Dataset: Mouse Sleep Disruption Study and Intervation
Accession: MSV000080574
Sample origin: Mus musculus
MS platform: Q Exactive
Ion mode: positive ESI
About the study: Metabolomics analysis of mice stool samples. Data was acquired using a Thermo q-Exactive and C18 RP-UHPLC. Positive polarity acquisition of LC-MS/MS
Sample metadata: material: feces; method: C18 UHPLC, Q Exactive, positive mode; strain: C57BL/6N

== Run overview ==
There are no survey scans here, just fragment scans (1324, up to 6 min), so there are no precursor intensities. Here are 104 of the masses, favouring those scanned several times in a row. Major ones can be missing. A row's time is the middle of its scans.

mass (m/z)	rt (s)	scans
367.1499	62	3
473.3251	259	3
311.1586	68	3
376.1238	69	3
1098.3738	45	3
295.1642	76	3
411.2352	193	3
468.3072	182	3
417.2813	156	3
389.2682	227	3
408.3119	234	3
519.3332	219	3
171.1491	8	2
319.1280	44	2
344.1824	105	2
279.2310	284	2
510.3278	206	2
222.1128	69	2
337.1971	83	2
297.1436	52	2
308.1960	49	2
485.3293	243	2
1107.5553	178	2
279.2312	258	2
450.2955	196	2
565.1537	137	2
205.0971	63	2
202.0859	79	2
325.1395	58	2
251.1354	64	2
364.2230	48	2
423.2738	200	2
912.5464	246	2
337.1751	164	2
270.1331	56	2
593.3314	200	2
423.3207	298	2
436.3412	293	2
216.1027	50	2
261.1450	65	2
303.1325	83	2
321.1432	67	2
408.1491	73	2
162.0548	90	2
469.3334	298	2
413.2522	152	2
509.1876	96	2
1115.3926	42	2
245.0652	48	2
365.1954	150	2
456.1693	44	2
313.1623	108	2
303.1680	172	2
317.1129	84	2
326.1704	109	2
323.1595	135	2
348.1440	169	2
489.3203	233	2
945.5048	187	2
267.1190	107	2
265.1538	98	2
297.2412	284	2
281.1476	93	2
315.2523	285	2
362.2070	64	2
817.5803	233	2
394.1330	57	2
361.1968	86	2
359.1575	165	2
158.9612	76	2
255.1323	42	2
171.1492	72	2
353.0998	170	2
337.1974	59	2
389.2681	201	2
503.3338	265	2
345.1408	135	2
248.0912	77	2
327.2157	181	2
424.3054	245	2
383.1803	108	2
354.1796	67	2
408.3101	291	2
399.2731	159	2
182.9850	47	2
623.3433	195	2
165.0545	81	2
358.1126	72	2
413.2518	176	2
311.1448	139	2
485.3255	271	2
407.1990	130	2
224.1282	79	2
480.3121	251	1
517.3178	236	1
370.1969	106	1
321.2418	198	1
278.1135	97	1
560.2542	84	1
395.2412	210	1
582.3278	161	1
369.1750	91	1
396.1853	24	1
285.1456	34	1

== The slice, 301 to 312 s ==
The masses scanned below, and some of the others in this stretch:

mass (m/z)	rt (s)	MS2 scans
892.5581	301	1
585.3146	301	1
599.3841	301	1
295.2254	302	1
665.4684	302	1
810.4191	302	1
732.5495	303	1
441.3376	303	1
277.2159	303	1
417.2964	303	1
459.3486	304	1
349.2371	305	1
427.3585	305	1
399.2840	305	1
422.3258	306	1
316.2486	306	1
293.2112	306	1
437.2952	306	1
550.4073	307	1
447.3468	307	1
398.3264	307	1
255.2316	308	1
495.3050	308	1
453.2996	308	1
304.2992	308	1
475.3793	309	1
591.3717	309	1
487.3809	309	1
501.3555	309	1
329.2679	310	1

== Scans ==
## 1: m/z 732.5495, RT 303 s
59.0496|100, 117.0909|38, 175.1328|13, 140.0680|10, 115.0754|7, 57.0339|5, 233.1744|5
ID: PPG (12), CC(O)COC(C)COC(C)COC(C)COC(C)COC(C)COC(C)COC(C)COC(C)COC(C)COC(C)COC(C)CO; C36H74O13, [M+NH4]+. No standard was run. (p = 0.95). Likely class: Organooxygen compounds.
Candidates for C36H74O13 [M+NH4]+, with the chance of each:
- PPG (12), CC(O)COC(C)COC(C)COC(C)COC(C)COC(C)COC(C)COC(C)COC(C)COC(C)COC(C)COC(C)CO, p=0.95
- something else, p=0.05
Peaks:
- 57.0339: C3H5O+
- 59.0496: C3H7O+
- 115.0754: C6H11O2+
- 117.0909: C6H13O2+
- 175.1328: C9H19O3+
- 233.1744: C12H25O4+

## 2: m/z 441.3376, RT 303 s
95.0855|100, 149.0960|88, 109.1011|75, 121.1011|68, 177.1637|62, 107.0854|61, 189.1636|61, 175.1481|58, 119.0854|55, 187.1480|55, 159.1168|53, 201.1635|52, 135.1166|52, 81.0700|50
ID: Level 3: related to the [M+H-2H2O]+ ion of Obeticholic acid, CCC1C(O)C2C3CCC(C(C)CCC(=O)O)C3(C)CCC2C2(C)CCC(O)CC12, with +C3H4O (+56.0262 Da). That gives C29H45O3+. The scaffold is a hypothesis.
Peaks:
- 81.0700: C6H9+
- 95.0855: C7H11+
- 107.0854: C8H11+
- 109.1011: C8H13+
- 119.0854: C9H11+
- 121.1011: C9H13+
- 135.1166: C10H15+
- 149.0960: C10H13O+
- 159.1168: C12H15+
- 175.1481: C13H19+
- 177.1637: C13H21+
- 187.1480: C14H19+
- 189.1636: C14H21+
- 201.1635: C15H21+

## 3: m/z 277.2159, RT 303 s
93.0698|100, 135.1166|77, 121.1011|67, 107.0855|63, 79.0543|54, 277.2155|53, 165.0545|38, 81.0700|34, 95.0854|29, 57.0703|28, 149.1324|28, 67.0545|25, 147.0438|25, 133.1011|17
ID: The ion is C18H29O2+. (p = 1.00). Likely class: Fatty Acyls.
Peaks:
- 57.0703: C4H9+
- 67.0545: C5H7+
- 79.0543: C6H7+
- 81.0700: C6H9+
- 93.0698: C7H9+
- 95.0854: C7H11+
- 107.0855: C8H11+
- 121.1011: C9H13+
- 133.1011: C10H13+
- 135.1166: C10H15+
- 149.1324: C11H17+
- 277.2155: C18H29O2+ precursor

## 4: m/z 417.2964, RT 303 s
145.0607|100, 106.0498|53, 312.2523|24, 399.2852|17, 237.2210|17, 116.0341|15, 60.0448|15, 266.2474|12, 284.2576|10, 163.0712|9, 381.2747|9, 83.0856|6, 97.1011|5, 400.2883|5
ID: Ion C21H41N2O6+, likely [M+H]+ of C21H40N2O6; structure open. (p = 1.00). Likely class: Carboxylic acids and derivatives.
Candidates for C21H40N2O6 [M+H]+, with the chance of each:
- CCCCCCCCCCCCCC(O)CC(=O)NCC(=O)NC(CO)C(=O)O (in silico), p=0.15
- CC(C)CCCCCCCCCCC(O)CC(=O)NCC(=O)NC(CO)C(=O)O (in silico), p=0.06
- something else, p=0.79
Peaks:
- 60.0448: C2H6NO+
- 83.0856: C6H11+
- 97.1011: C7H13+
- 106.0498: C3H8NO3+
- 116.0341: C4H6NO3+
- 145.0607: C5H9N2O3+
- 163.0712: C5H11N2O4+
- 237.2210: C16H29O+
- 266.2474: C17H32NO+
- 284.2576: C17H34NO2+
- 312.2523: C18H34NO3+
- 381.2747: C21H37N2O4+ (loss of 2 H2O)
- 399.2852: C21H39N2O5+ (loss of H2O)

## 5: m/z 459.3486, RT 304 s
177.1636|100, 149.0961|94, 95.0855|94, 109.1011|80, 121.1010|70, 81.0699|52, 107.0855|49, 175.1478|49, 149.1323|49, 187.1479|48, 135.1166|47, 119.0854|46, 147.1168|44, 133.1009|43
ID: Ion C29H47O4+, likely [M+H]+ of C29H46O4; structure open. (p = 0.93). Likely class: Prenol lipids.
Peaks:
- 81.0699: C6H9+
- 95.0855: C7H11+
- 107.0855: C8H11+
- 109.1011: C8H13+
- 119.0854: C9H11+
- 121.1010: C9H13+
- 133.1009: C10H13+
- 135.1166: C10H15+
- 147.1168: C11H15+
- 149.0961: C10H13O+
- 149.1323: C11H17+
- 175.1478: C13H19+
- 177.1636: C13H21+
- 187.1479: C14H19+

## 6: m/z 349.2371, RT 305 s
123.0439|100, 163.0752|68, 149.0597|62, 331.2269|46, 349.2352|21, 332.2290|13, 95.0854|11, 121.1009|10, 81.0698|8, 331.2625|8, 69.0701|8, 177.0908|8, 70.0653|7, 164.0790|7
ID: The ion is C21H33O4+. (p = 0.99).
Peaks:
- 69.0701: C5H9+
- 81.0698: C6H9+
- 95.0854: C7H11+
- 121.1009: C9H13+
- 123.0439: C7H7O2+
- 149.0597: C9H9O2+
- 163.0752: C10H11O2+
- 177.0908: C11H13O2+
- 331.2269: C21H31O3+ (loss of H2O)
- 349.2352: C21H33O4+ precursor

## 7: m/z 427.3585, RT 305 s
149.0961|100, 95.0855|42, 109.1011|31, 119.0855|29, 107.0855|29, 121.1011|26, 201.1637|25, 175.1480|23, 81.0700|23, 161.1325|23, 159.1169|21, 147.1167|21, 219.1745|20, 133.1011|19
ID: The ion is C29H47O2+. (p = 0.99).
Candidates for C29H46O2 [M+H]+, with the chance of each:
- Cholesta-3,5-dien-3-ol acetate, CC(=O)OC1=CC2=CCC3C(CCC4(C)C(C(C)CCCC(C)C)CCC34)C2(C)CC1, p=0.26
- something else, p=0.74
Peaks:
- 81.0700: C6H9+
- 95.0855: C7H11+
- 107.0855: C8H11+
- 109.1011: C8H13+
- 119.0855: C9H11+
- 121.1011: C9H13+
- 133.1011: C10H13+
- 147.1167: C11H15+
- 149.0961: C10H13O+
- 159.1169: C12H15+
- 161.1325: C12H17+
- 175.1480: C13H19+
- 201.1637: C15H21+
- 219.1745: C15H23O+

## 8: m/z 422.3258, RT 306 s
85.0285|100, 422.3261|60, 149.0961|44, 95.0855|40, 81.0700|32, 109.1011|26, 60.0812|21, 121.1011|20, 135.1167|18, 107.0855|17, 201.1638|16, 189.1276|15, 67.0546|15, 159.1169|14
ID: The ion is C25H44NO4+. (p = 0.99). Likely class: Fatty Acyls.
Peaks:
- 60.0812: C3H10N+
- 67.0546: C5H7+
- 81.0700: C6H9+
- 85.0285: C4H5O2+
- 95.0855: C7H11+
- 107.0855: C8H11+
- 109.1011: C8H13+
- 121.1011: C9H13+
- 135.1167: C10H15+
- 149.0961: C10H13O+
- 159.1169: C12H15+
- 189.1276: C13H17O+
- 201.1638: C15H21+
- 422.3261: C25H44NO4+ precursor

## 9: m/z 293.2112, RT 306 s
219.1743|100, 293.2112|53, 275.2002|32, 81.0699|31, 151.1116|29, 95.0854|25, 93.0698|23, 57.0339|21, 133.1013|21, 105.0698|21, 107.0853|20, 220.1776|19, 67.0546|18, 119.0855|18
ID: The ion is C18H29O3+. (p = 1.00).
Peaks:
- 57.0339: C3H5O+
- 67.0546: C5H7+
- 81.0699: C6H9+
- 93.0698: C7H9+
- 95.0854: C7H11+
- 105.0698: C8H9+
- 107.0853: C8H11+
- 119.0855: C9H11+
- 133.1013: C10H13+
- 151.1116: C10H15O+
- 219.1743: C15H23O+ (loss of C3H6O2)
- 275.2002: C18H27O2+ (loss of H2O)
- 293.2112: C18H29O3+ precursor

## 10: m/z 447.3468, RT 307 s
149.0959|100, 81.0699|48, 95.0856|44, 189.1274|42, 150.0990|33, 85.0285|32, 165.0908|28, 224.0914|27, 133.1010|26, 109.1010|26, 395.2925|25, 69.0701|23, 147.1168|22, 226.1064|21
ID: Ion formula probably C28H47O4+. (p = 0.74).
Peaks:
- 69.0701: C5H9+
- 81.0699: C6H9+
- 85.0285: C4H5O2+
- 95.0856: C7H11+
- 109.1010: C8H13+
- 133.1010: C10H13+
- 147.1168: C11H15+
- 149.0959: C10H13O+
- 165.0908: C10H13O2+
- 189.1274: C13H17O+
- 395.2925: C27H39O2+

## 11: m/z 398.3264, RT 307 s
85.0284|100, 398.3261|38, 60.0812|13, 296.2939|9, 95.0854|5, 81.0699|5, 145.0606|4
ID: Level 3: CAR 16:1 | C23H43NO4 | [M+H]+.
Peaks:
- 60.0812: C3H10N+
- 81.0699: C6H9+
- 85.0284: C4H5O2+
- 95.0854: C7H11+
- 296.2939: C19H38NO+
- 398.3261: C23H44NO4+ precursor

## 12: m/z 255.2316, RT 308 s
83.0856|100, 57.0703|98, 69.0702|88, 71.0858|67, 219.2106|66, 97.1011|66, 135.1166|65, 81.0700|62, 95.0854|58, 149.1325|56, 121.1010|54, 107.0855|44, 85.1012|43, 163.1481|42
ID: The ion is C16H31O2+. (p = 1.00). Likely class: Fatty Acyls.
Peaks:
- 57.0703: C4H9+
- 69.0702: C5H9+
- 71.0858: C5H11+
- 81.0700: C6H9+
- 83.0856: C6H11+
- 85.1012: C6H13+
- 95.0854: C7H11+
- 97.1011: C7H13+
- 107.0855: C8H11+
- 121.1010: C9H13+
- 135.1166: C10H15+
- 219.2106: C16H27+ (loss of 2 H2O)

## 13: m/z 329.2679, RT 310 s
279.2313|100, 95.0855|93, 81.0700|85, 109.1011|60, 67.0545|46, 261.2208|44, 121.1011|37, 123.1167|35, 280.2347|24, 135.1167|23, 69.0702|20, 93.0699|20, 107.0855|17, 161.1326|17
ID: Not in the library, but it fragments like 8-hydroxy-8-(3-octyloxiran-2-yl)octanoic acid (CCCCCCCCC1OC1C(O)CCCCCCC(=O)O) offset by +14.0157 = +CH2. Formula C19H36O4, [M+H]+. The link is tentative.
Peaks:
- 81.0700: C6H9+
- 93.0699: C7H9+
- 95.0855: C7H11+
- 107.0855: C8H11+
- 109.1011: C8H13+
- 121.1011: C9H13+
- 123.1167: C9H15+
- 135.1167: C10H15+
- 161.1326: C12H17+
- 261.2208: C18H29O+
- 279.2313: C18H31O2+

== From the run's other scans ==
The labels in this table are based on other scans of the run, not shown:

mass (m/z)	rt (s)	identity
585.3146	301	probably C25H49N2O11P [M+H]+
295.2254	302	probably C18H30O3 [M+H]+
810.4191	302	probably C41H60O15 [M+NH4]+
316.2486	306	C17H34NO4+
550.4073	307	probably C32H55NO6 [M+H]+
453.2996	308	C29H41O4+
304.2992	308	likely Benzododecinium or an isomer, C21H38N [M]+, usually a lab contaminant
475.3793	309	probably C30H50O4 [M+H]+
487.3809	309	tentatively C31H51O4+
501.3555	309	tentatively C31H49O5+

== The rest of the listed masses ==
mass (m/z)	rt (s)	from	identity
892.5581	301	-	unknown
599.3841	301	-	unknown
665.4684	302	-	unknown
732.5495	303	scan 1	PPG (12), C36H74O13 [M+NH4]+, usually a lab contaminant
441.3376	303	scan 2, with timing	probably [M+H-H2O]+ of the molecule that gives 459.3486 (C29H46O4)
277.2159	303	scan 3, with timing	probably [M+H-H2O]+ of the molecule that gives 295.2254 (C18H30O3)
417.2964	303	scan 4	probably C21H40N2O6 [M+H]+
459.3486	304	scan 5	probably C29H46O4 [M+H]+
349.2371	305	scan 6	C21H33O4+
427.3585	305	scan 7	C29H47O2+
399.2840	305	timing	probably [M+H-H2O]+ of the molecule that gives 417.2964 (C21H40N2O6)
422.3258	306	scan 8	C25H44NO4+
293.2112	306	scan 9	C18H29O3+
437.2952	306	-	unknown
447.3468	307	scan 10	tentatively C28H47O4+
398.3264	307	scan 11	CAR 16:1, C23H43NO4 [M+H]+
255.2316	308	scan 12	C16H31O2+
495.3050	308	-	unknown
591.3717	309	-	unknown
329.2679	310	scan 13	probably C19H36O4 [M+H]+

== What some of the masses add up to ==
- At 302 s, 2 masses probably come from one molecule, C18H30O3: 295.2254 [M+H]+ and 277.2159 [M+H-H2O]+.
- At 303 s, 2 masses probably come from one molecule, C21H40N2O6: 417.2964 [M+H]+ and 399.2840 [M+H-H2O]+.
- At 304 s, 2 masses probably come from one molecule, C29H46O4: 459.3486 [M+H]+ and 441.3376 [M+H-H2O]+.